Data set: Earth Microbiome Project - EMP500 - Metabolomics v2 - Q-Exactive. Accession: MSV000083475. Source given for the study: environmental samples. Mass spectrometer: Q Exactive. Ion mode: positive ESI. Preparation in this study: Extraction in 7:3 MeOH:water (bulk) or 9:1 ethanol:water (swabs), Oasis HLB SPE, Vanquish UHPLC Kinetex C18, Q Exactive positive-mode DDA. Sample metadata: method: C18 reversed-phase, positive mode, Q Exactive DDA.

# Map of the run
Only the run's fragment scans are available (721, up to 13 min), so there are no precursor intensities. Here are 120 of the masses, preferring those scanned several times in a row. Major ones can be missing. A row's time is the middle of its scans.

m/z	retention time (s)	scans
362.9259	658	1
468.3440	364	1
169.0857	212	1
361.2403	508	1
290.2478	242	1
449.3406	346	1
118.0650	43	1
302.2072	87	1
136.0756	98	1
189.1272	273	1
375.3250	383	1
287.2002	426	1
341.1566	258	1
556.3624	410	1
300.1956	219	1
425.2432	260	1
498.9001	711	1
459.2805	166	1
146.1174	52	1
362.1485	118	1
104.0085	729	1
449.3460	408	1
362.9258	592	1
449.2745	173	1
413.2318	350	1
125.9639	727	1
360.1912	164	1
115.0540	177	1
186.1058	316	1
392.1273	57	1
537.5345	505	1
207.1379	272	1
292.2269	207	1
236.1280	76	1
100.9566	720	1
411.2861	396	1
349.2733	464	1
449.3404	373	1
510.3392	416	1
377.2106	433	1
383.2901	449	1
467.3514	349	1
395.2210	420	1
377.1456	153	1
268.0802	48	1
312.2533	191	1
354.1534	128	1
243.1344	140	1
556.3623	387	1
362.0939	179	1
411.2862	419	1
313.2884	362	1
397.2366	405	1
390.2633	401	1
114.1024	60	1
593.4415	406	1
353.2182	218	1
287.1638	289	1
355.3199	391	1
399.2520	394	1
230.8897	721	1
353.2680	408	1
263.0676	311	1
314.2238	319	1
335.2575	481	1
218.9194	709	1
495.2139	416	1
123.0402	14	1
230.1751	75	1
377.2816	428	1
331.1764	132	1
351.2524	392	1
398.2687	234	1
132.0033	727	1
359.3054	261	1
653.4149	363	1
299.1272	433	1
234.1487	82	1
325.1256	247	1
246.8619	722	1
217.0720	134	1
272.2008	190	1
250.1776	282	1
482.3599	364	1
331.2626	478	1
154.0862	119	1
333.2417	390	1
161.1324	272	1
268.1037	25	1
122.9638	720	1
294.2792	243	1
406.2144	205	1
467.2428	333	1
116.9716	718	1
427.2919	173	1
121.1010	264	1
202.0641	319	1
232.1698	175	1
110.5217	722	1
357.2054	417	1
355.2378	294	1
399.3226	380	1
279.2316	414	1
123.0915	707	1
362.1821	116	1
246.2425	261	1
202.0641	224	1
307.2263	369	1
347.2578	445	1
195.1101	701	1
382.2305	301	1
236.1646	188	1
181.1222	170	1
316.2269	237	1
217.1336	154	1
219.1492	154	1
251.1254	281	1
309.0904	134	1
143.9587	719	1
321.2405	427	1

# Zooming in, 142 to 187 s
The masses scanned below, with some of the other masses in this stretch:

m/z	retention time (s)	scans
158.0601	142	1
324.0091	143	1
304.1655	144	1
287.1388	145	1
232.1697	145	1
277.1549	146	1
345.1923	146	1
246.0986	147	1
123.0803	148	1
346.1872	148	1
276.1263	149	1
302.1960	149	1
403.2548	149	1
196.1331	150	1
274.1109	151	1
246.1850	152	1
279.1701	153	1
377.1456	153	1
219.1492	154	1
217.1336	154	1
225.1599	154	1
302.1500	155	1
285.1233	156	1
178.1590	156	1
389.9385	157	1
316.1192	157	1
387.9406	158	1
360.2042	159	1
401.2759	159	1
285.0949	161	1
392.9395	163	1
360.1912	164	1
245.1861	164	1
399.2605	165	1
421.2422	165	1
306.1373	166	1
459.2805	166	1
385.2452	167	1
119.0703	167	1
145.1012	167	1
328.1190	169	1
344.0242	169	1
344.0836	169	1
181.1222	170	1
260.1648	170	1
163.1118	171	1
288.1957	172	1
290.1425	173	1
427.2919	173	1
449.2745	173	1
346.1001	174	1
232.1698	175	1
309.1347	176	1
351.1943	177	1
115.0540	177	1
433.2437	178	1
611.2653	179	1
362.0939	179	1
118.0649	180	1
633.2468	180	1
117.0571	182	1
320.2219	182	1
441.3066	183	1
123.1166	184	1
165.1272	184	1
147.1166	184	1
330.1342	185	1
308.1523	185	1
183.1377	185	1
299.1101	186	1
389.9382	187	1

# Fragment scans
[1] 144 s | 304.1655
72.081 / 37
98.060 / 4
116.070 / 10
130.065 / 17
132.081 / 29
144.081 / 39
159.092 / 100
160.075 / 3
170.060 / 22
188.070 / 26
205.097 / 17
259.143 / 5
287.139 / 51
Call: [M+H]+ of C16H21N3O3; probably tryptophylvaline, CC(C)C(NC(=O)C(N)Cc1c[nH]c2ccccc12)C(=O)O or a near isomer. Estimated probability 0.74. Class: Carboxylic acids and derivatives.
Peak assignments: 287.139: C16H19N2O3+; 259.143: C15H19N2O2+; 205.097: C11H13N2O2+; 188.070: C11H10NO2+; 170.060: C11H8NO+; 159.092: C10H11N2+; 144.081: C10H10N+; 132.081: C9H10N+; 130.065: C9H8N+; 116.070: C5H10NO2+; 72.081: C4H10N+

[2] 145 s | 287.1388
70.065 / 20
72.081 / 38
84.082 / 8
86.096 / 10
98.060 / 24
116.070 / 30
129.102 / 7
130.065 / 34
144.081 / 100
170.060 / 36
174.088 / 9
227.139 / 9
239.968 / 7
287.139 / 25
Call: Appears at about the same time as scan 1, and together they fit one molecule, C16H21N3O3, as [M+H]+ there and [M+H-NH3]+ here. So this ion is probably C16H19N2O3+.
Peak assignments: 287.139: precursor; 170.060: C11H8NO+; 144.081: C10H10N+; 130.065: C9H8N+; 129.102: C6H13N2O+; 116.070: C5H10NO2+; 98.060: C5H8NO+; 86.096: C5H12N+; 84.082: C5H10N+; 72.081: C4H10N+; 70.065: C4H8N+

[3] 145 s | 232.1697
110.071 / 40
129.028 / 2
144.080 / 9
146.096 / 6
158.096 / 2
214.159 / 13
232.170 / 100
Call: Composition C15H22NO+; not identified further. This scan alone may not settle the call.

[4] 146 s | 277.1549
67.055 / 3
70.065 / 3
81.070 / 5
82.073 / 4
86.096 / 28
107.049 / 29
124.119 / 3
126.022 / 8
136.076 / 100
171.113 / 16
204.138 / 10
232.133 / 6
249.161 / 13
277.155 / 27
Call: Formula C15H20N2O3, ion [M+H]+. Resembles Cyclo(Tyr-Leu) (O=C1NC(Cc2ccc(O)cc2)C(=O)NC1CC(C)C) but not peak for peak; possibly an isomer. Compound class: Organic acids and derivatives > Carboxylic acids and derivatives.
Peak assignments: 277.155: precursor; 249.161: C14H21N2O2+; 232.133: C14H18NO2+; 171.113: C8H15N2O2+; 136.076: C8H10NO+; 107.049: C7H7O+; 86.096: C5H12N+

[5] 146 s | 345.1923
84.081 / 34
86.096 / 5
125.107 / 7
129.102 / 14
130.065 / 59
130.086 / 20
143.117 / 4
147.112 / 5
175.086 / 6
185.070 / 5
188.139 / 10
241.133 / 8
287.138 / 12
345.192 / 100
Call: Best ion formula, uncertain: C18H25N4O3+. Estimated probability 0.66.
Peak assignments: 345.192: precursor; 287.138: C16H19N2O3+; 241.133: C15H17N2O+; 188.139: C8H18N3O2+; 185.070: C11H9N2O+; 175.086: C10H11N2O+; 147.112: C6H15N2O2+; 143.117: C7H15N2O+; 130.086: C6H12NO2+; 130.065: C9H8N+; 129.102: C6H13N2O+; 125.107: C7H13N2+; 86.096: C5H12N+; 84.081: C5H10N+

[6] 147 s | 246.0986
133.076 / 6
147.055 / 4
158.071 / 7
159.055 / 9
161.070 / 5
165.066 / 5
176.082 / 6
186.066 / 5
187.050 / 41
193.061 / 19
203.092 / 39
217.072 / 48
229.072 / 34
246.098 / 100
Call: [M+H]+ of C11H11N5O2; best candidate, uncertain: N=C1NC(=O)C(=C2CCNC(=O)c3[nH]ccc32)N1. Estimated probability 0.59.
Possible structures for C11H11N5O2 [M+H]+ (probability): N=C1NC(=O)C(=C2CCNC(=O)c3[nH]ccc32)N1 (0.59); NC1=NC(=C2CNC(=O)c3[nH]ccc3C2)C(=O)N1 (0.06); not listed (0.35)
Peak assignments: 246.098: precursor; 229.072: C11H9N4O2+; 217.072: C10H9N4O2+; 203.092: C10H11N4O+; 187.050: C10H7N2O2+; 186.066: C10H8N3O+; 176.082: C9H10N3O+; 165.066: C8H9N2O2+; 161.070: C9H9N2O+; 159.055: C9H7N2O+; 158.071: C9H8N3+; 147.055: C8H7N2O+; 133.076: C8H9N2+

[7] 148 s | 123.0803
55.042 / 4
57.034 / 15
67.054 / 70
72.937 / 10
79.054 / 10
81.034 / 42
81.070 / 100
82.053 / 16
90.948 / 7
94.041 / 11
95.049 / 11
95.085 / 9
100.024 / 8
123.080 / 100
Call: Composition C8H11O+; not identified further. May be an in-source fragment. Estimated probability 1.00.
Peak assignments: 123.080: precursor; 95.085: C7H11+; 95.049: C6H7O+; 94.041: C6H6O+•; 81.070: C6H9+; 81.034: C5H5O+; 79.054: C6H7+; 67.054: C5H7+; 57.034: C3H5O+

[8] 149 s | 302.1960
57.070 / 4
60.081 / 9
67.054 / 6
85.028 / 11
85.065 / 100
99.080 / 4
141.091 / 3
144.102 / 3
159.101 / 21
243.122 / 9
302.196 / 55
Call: Composition C15H28NO5+; not identified further. Estimated probability 0.93.
Peak assignments: 302.196: precursor; 243.122: C12H19O5+; 159.101: C8H15O3+; 99.080: C6H11O+; 85.065: C5H9O+; 85.028: C4H5O2+; 67.054: C5H7+; 60.081: C3H10N+

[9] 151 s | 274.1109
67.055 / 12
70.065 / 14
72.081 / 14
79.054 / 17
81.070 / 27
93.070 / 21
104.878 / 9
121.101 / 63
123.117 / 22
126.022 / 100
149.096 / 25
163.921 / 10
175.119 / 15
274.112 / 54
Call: Best ion formula, uncertain: C12H20NO4S+. Estimated probability 0.65.
Peak assignments: 274.112: precursor; 149.096: C10H13O+; 126.022: C2H8NO3S+; 123.117: C9H15+; 121.101: C9H13+; 93.070: C7H9+; 81.070: C6H9+; 79.054: C6H7+; 72.081: C4H10N+; 70.065: C4H8N+; 67.055: C5H7+

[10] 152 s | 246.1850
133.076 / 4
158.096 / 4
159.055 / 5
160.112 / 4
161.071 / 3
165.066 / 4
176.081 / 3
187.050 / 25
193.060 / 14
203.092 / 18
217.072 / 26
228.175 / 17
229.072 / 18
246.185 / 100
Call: Best ion formula, uncertain: C16H24NO+.

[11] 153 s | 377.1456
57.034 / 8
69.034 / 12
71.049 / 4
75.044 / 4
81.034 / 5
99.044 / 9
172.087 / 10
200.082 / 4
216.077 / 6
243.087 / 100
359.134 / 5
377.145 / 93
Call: [M+H]+, C17H20N4O6, Cc1cc2nc3c(=O)[nH]c(=O)nc-3n(CC(O)C(O)C(O)CO)c2cc1C, Riboflavin [level 2]. Compound class: Pteridines and derivatives.
Peak assignments: 377.145: precursor; 359.134: C17H19N4O5+; 243.087: C12H11N4O2+; 216.077: C11H10N3O2+; 200.082: C11H10N3O+; 172.087: C10H10N3+; 99.044: C5H7O2+; 81.034: C5H5O+; 75.044: C3H7O2+; 71.049: C4H7O+; 69.034: C4H5O+; 57.034: C3H5O+

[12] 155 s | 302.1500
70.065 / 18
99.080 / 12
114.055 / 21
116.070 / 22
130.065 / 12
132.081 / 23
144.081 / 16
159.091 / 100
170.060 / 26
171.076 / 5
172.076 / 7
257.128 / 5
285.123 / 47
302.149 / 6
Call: Tentative: trp-pro (C16H19N3O3, [M+H]+), NC(Cc1c[nH]c2ccccc12)C(=O)N1CCCC1C(=O)O, or a close isomer. Class: Organic acids and derivatives / Carboxylic acids and derivatives.
Peak assignments: 302.149: precursor; 285.123: C16H17N2O3+; 257.128: C15H17N2O2+; 170.060: C11H8NO+; 159.091: C10H11N2+; 144.081: C10H10N+; 132.081: C9H10N+

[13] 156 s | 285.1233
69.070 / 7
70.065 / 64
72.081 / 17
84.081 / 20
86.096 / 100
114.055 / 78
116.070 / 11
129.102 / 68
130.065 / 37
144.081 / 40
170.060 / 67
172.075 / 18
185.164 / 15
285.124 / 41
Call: Appears at about the same time as scan 12, and the two masses fit one molecule, C16H19N3O3, as [M+H]+ there and [M+H-NH3]+ here. That would make the ion C16H17N2O3+.
Peak assignments: 285.124: precursor; 172.075: C11H10NO+; 170.060: C11H8NO+; 144.081: C10H10N+; 130.065: C9H8N+; 116.070: C5H10NO2+; 114.055: C5H8NO2+; 84.081: C5H10N+; 72.081: C4H10N+; 70.065: C4H8N+; 69.070: C5H9+

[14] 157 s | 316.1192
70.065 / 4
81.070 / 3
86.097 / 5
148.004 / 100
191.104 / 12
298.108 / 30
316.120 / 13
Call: Best ion formula, uncertain: C12H23NNaO5S+. Estimated probability 0.66.
Peak assignments: 316.120: precursor; 298.108: C12H21NNaO4S+; 191.104: C10H16NaO2+; 148.004: C2H7NNaO3S+; 86.097: C5H12N+

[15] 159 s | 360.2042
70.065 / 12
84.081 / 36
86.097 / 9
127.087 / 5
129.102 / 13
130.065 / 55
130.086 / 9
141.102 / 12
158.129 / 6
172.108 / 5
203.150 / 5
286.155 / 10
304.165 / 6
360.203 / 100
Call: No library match. Candidate ion formulas, none certain: C16H31N3O4P+ 0.50; C18H26N5O3+ 0.44. Fragments with one fitting formula: 172.108 C7H14N3O2+, 158.129 C7H16N3O+, 141.102 C7H13N2O+, 130.086 C6H12NO2+, 130.065 C9H8N+, 129.102 C6H13N2O+, 127.087 C6H11N2O+, 86.097 C5H12N+, 84.081 C5H10N+, 70.065 C4H8N+.

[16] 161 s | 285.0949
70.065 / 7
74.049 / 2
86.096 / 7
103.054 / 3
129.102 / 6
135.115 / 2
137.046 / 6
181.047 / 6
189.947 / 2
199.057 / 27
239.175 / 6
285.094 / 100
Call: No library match. Candidate ion formulas, none certain: C9H13N6O5+ 0.08. Fragments with one fitting formula: 137.046 C5H5N4O+, 129.102 C6H13N2O+, 103.054 C8H7+, 70.065 C4H8N+.

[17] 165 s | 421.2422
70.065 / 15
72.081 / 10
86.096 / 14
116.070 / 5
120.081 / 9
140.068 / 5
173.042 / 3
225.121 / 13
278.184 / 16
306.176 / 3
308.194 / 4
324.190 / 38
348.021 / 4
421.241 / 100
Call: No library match. No formula scored well. Fragments with one fitting formula: 120.081 C8H10N+, 116.070 C5H10NO2+, 86.096 C5H12N+, 72.081 C4H10N+, 70.065 C4H8N+.

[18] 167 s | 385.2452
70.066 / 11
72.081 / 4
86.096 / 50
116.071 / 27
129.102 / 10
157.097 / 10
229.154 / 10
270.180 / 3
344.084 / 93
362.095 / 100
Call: Best ion formula, uncertain: C18H33N4O5+. This scan alone may not settle the call. Much of the strong signal is not assigned to this ion.

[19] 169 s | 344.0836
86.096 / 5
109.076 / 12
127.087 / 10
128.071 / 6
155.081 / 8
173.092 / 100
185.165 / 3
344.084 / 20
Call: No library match. Candidate ion formulas, none certain: C11H14N5O8+ 0.89. Top candidate: [M+H]+ of C11H13N5O8. If C11H14N5O8+: fragment formulas: 155.081 C7H11N2O2+, 128.071 C6H10NO2+, 127.087 C6H11N2O+, 109.076 C6H9N2+.

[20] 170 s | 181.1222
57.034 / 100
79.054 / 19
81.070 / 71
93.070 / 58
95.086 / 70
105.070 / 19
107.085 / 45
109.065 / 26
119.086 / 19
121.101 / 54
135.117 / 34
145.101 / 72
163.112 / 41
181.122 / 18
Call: Composition C11H17O2+; not identified further. Estimated probability 1.00.
Peak assignments: 181.122: precursor; 163.112: C11H15O+; 145.101: C11H13+; 135.117: C10H15+; 121.101: C9H13+; 119.086: C9H11+; 109.065: C7H9O+; 107.085: C8H11+; 105.070: C8H9+; 95.086: C7H11+; 93.070: C7H9+; 81.070: C6H9+; 79.054: C6H7+; 57.034: C3H5O+

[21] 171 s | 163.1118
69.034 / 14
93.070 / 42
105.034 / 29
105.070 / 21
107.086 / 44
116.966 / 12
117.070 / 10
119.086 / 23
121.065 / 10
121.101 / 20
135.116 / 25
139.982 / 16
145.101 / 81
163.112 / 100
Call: Composition C11H15O+; not identified further. Estimated probability 1.00.
Peak assignments: 163.112: precursor; 145.101: C11H13+; 135.116: C10H15+; 121.101: C9H13+; 121.065: C8H9O+; 119.086: C9H11+; 117.070: C9H9+; 107.086: C8H11+; 105.070: C8H9+; 105.034: C7H5O+; 93.070: C7H9+; 69.034: C4H5O+

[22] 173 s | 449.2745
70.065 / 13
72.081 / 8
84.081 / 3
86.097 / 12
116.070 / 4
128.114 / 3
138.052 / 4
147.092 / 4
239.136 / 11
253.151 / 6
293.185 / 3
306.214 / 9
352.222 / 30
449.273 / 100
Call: C21H38N4NaO5+; most likely C21H38N4O5 as [M+Na]+. No structure assigned. This ion alone may not settle the call. Estimated probability 0.90.
Peak assignments: 449.273: precursor; 306.214: C15H29N3NaO2+; 239.136: C10H20N2NaO3+; 147.092: C9H11N2+; 138.052: C5H9NNaO2+; 116.070: C5H10NO2+; 86.097: C5H12N+; 84.081: C5H10N+; 72.081: C4H10N+; 70.065: C4H8N+

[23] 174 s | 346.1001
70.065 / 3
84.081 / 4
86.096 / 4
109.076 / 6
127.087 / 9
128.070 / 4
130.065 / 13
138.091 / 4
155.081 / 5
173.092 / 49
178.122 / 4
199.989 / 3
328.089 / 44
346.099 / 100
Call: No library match. Candidate ion formulas, none certain: C11H16N5O8+ 0.29; C14H17N3NaO6+ 0.10. Precursor loses H2O to 328.089. Fragments with one fitting formula: 173.092 C7H13N2O3+, 155.081 C7H11N2O2+, 138.091 C8H12NO+, 130.065 C9H8N+, 128.070 C6H10NO2+, 127.087 C6H11N2O+, 109.076 C6H9N2+, 86.096 C5H12N+, 84.081 C5H10N+, 70.065 C4H8N+.

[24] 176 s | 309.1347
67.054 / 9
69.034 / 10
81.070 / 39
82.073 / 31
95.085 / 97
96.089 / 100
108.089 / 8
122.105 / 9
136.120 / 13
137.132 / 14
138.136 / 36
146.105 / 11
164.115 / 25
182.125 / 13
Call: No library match. No formula scored well. Fragments with one fitting formula: 137.132 C10H17+, 95.085 C7H11+, 81.070 C6H9+, 69.034 C4H5O+, 67.054 C5H7+.

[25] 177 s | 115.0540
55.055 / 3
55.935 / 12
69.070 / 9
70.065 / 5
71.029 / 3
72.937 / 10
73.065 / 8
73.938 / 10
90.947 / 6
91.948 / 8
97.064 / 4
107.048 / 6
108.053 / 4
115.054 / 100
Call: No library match. No formula scored well.

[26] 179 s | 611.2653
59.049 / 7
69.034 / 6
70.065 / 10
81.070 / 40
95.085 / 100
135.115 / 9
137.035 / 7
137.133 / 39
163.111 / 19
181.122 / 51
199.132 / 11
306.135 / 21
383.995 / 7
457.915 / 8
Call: Best ion formula, uncertain: C26H47N2O10S2+. This ion alone may not settle the call. Estimated probability 0.63.
Peak assignments: 306.135: C17H24NS2+; 199.132: C11H19O3+; 181.122: C11H17O2+; 163.111: C11H15O+; 137.133: C10H17+; 137.035: C6H5N2O2+; 95.085: C7H11+; 81.070: C6H9+; 70.065: C4H8N+; 69.034: C4H5O+; 59.049: C3H7O+

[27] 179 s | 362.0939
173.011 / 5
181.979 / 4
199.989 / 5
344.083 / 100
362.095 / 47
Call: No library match. Candidate ion formulas, none certain: C22H17ClNO2+ 0.55. Top candidate: [M+H]+ of C22H16ClNO2. Precursor loses H2O to 344.083.

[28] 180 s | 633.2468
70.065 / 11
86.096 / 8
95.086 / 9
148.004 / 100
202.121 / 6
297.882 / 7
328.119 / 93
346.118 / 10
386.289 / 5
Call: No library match. No formula scored well. Fragments with one fitting formula: 95.086 C7H11+, 86.096 C5H12N+, 70.065 C4H8N+.

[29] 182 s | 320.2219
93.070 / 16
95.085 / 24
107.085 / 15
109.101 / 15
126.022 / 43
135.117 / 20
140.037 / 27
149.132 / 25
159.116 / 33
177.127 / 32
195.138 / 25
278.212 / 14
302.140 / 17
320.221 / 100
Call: Composition C19H30NO3+; not identified further. Estimated probability 0.99.
Peak assignments: 320.221: precursor; 278.212: C17H28NO2+; 195.138: C12H19O2+; 177.127: C12H17O+; 159.116: C12H15+; 149.132: C11H17+; 135.117: C10H15+; 109.101: C8H13+; 107.085: C8H11+; 95.085: C7H11+; 93.070: C7H9+

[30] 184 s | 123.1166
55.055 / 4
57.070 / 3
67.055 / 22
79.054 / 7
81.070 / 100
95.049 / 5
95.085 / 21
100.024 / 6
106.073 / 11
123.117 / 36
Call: Composition C9H15+; not identified further. Estimated probability 1.00.
Peak assignments: 123.117: precursor; 95.085: C7H11+; 81.070: C6H9+; 79.054: C6H7+; 67.055: C5H7+; 55.055: C4H7+

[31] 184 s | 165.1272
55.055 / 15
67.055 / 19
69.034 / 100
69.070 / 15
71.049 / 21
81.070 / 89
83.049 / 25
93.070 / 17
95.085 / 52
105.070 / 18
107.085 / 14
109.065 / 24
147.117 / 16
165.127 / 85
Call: Composition C11H17O+; not identified further. Estimated probability 1.00.
Peak assignments: 165.127: precursor; 147.117: C11H15+; 109.065: C7H9O+; 107.085: C8H11+; 105.070: C8H9+; 95.085: C7H11+; 93.070: C7H9+; 83.049: C5H7O+; 81.070: C6H9+; 71.049: C4H7O+; 69.070: C5H9+; 69.034: C4H5O+; 67.055: C5H7+; 55.055: C4H7+

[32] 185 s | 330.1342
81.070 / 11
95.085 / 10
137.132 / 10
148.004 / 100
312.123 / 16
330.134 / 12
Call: C13H25NNaO5S+; most likely C13H25NO5S as [M+Na]+. No structure assigned. Estimated probability 0.97.
Peak assignments: 330.134: precursor; 312.123: C13H23NNaO4S+; 137.132: C10H17+; 95.085: C7H11+; 81.070: C6H9+

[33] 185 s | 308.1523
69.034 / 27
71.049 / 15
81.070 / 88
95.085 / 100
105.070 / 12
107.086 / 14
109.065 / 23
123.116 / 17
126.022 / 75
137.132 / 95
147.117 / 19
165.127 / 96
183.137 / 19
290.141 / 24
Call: Appears at about the same time as scan 32, and the two masses fit one molecule, C13H25NO5S, as [M+Na]+ there and [M+H]+ here. A weak lead: FA 11:1;O amide of taurine, C13H25NO5S, [M+H]+. Estimated probability 0.54.
Peak assignments: 290.141: C13H24NO4S+; 183.137: C11H19O2+; 165.127: C11H17O+; 147.117: C11H15+; 137.132: C10H17+; 126.022: C2H8NO3S+; 123.116: C9H15+; 109.065: C7H9O+; 107.086: C8H11+; 105.070: C8H9+; 95.085: C7H11+; 81.070: C6H9+; 71.049: C4H7O+; 69.034: C4H5O+

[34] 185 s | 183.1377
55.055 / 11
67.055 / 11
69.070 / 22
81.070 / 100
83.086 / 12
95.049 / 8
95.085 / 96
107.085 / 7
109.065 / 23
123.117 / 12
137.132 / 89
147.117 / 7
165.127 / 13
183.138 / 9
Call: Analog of FA 9:2; mass difference +28.0313, +C2H4. That gives C11H18O2 ([M+H]+). Suggests C2H4 more (chain two carbons longer, or two methyls). The scaffold is a hypothesis.
Peak assignments: 183.138: precursor; 165.127: C11H17O+; 147.117: C11H15+; 137.132: C10H17+; 123.117: C9H15+; 109.065: C7H9O+; 107.085: C8H11+; 95.085: C7H11+; 95.049: C6H7O+; 83.086: C6H11+; 81.070: C6H9+; 69.070: C5H9+; 67.055: C5H7+; 55.055: C4H7+

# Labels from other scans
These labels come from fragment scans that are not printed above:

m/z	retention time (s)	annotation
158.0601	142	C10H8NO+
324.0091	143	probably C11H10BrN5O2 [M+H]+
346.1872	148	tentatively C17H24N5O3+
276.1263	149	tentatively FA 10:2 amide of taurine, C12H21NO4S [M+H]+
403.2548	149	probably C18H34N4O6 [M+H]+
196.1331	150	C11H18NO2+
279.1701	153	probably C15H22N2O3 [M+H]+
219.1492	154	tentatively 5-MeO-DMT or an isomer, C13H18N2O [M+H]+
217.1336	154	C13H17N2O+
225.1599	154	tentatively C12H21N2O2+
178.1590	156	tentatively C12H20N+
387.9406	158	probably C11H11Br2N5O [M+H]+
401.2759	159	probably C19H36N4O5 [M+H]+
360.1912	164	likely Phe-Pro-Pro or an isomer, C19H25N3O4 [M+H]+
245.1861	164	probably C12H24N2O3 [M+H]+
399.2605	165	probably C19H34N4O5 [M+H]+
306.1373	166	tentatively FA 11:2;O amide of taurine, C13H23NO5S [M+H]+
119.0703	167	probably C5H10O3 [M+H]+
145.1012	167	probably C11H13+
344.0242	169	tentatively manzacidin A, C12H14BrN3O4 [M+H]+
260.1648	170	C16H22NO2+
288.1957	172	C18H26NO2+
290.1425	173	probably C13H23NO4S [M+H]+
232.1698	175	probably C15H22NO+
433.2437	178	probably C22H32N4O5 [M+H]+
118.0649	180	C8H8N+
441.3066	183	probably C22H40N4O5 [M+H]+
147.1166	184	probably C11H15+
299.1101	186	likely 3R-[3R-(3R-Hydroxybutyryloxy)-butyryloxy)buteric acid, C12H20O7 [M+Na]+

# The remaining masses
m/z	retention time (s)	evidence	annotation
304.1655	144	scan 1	likely tryptophylvaline or an isomer, C16H21N3O3 [M+H]+
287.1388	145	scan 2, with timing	probably [M+H-NH3]+ of the molecule that gives 304.1655 (likely tryptophylvaline or an isomer)
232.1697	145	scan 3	probably C15H22NO+
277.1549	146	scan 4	tentatively Cyclo(Tyr-Leu) or an isomer, C15H20N2O3 [M+H]+
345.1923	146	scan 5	tentatively C18H25N4O3+
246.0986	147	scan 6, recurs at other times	tentatively N=C1NC(=O)C(=C2CCNC(=O)c3[nH]ccc32)N1, C11H11N5O2 [M+H]+ (perhaps background, or a peak's tail)
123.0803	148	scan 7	C8H11O+
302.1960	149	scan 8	C15H28NO5+
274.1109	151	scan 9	tentatively C12H20NO4S+
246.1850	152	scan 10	tentatively C16H24NO+
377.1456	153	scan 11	putatively Riboflavin, C17H20N4O6 [M+H]+
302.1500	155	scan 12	tentatively trp-pro or an isomer, C16H19N3O3 [M+H]+
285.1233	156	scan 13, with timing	probably [M+H-NH3]+ of the molecule that gives 302.1500 (tentatively trp-pro or an isomer)
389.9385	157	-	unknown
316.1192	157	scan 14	tentatively C12H23NNaO5S+
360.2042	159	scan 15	unknown
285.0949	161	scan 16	unknown
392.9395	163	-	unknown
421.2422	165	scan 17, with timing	probably [M+Na]+ of the molecule that gives 399.2605 (C19H34N4O5)
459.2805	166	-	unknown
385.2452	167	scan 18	tentatively C18H33N4O5+ (the spectrum may be mixed)
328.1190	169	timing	probably [M+Na]+ of the molecule that gives 306.1373 (tentatively FA 11:2;O amide of taurine)
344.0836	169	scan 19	unknown
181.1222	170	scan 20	C11H17O2+
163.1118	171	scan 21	C11H15O+
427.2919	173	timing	probably [M+H]+ of the molecule that gives 449.2745 (C21H38N4O5)
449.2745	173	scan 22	probably C21H38N4O5 [M+Na]+
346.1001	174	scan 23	unknown
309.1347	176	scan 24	unknown
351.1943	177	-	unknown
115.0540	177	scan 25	unknown
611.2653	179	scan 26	tentatively C26H47N2O10S2+
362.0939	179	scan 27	unknown
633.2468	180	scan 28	unknown
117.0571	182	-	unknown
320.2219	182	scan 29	C19H30NO3+
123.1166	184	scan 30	C9H15+
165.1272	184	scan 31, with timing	probably [M+H-H2O]+ of the molecule that gives 183.1377 (C11H18O2)
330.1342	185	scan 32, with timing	probably [M+Na]+ of the molecule that gives 308.1523 (tentatively FA 11:1;O amide of taurine)
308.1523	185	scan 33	tentatively FA 11:1;O amide of taurine, C13H25NO5S [M+H]+
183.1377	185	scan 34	probably C11H18O2 [M+H]+
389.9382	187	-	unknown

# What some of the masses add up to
- At 144 s, 2 masses probably come from one molecule, likely tryptophylvaline or an isomer (C16H21N3O3): 304.1655 [M+H]+ and 287.1388 [M+H-NH3]+.
- At 155 s, 2 masses probably come from one molecule, tentatively trp-pro or an isomer (C16H19N3O3): 302.1500 [M+H]+ and 285.1233 [M+H-NH3]+.
- At 165 s, 2 masses probably come from one molecule, C19H34N4O5: 399.2605 [M+H]+ and 421.2422 [M+Na]+.
- At 166 s, 2 masses probably come from one molecule, tentatively FA 11:2;O amide of taurine (C13H23NO5S): 306.1373 [M+H]+ and 328.1190 [M+Na]+.
- At 173 s, 2 masses probably come from one molecule, C21H38N4O5: 449.2745 [M+Na]+ and 427.2919 [M+H]+.
- At 185 s, 2 masses probably come from one molecule, tentatively FA 11:1;O amide of taurine (C13H25NO5S): 308.1523 [M+H]+ and 330.1342 [M+Na]+.
- At 185 s, 2 masses probably come from one molecule, C11H18O2: 183.1377 [M+H]+ and 165.1272 [M+H-H2O]+.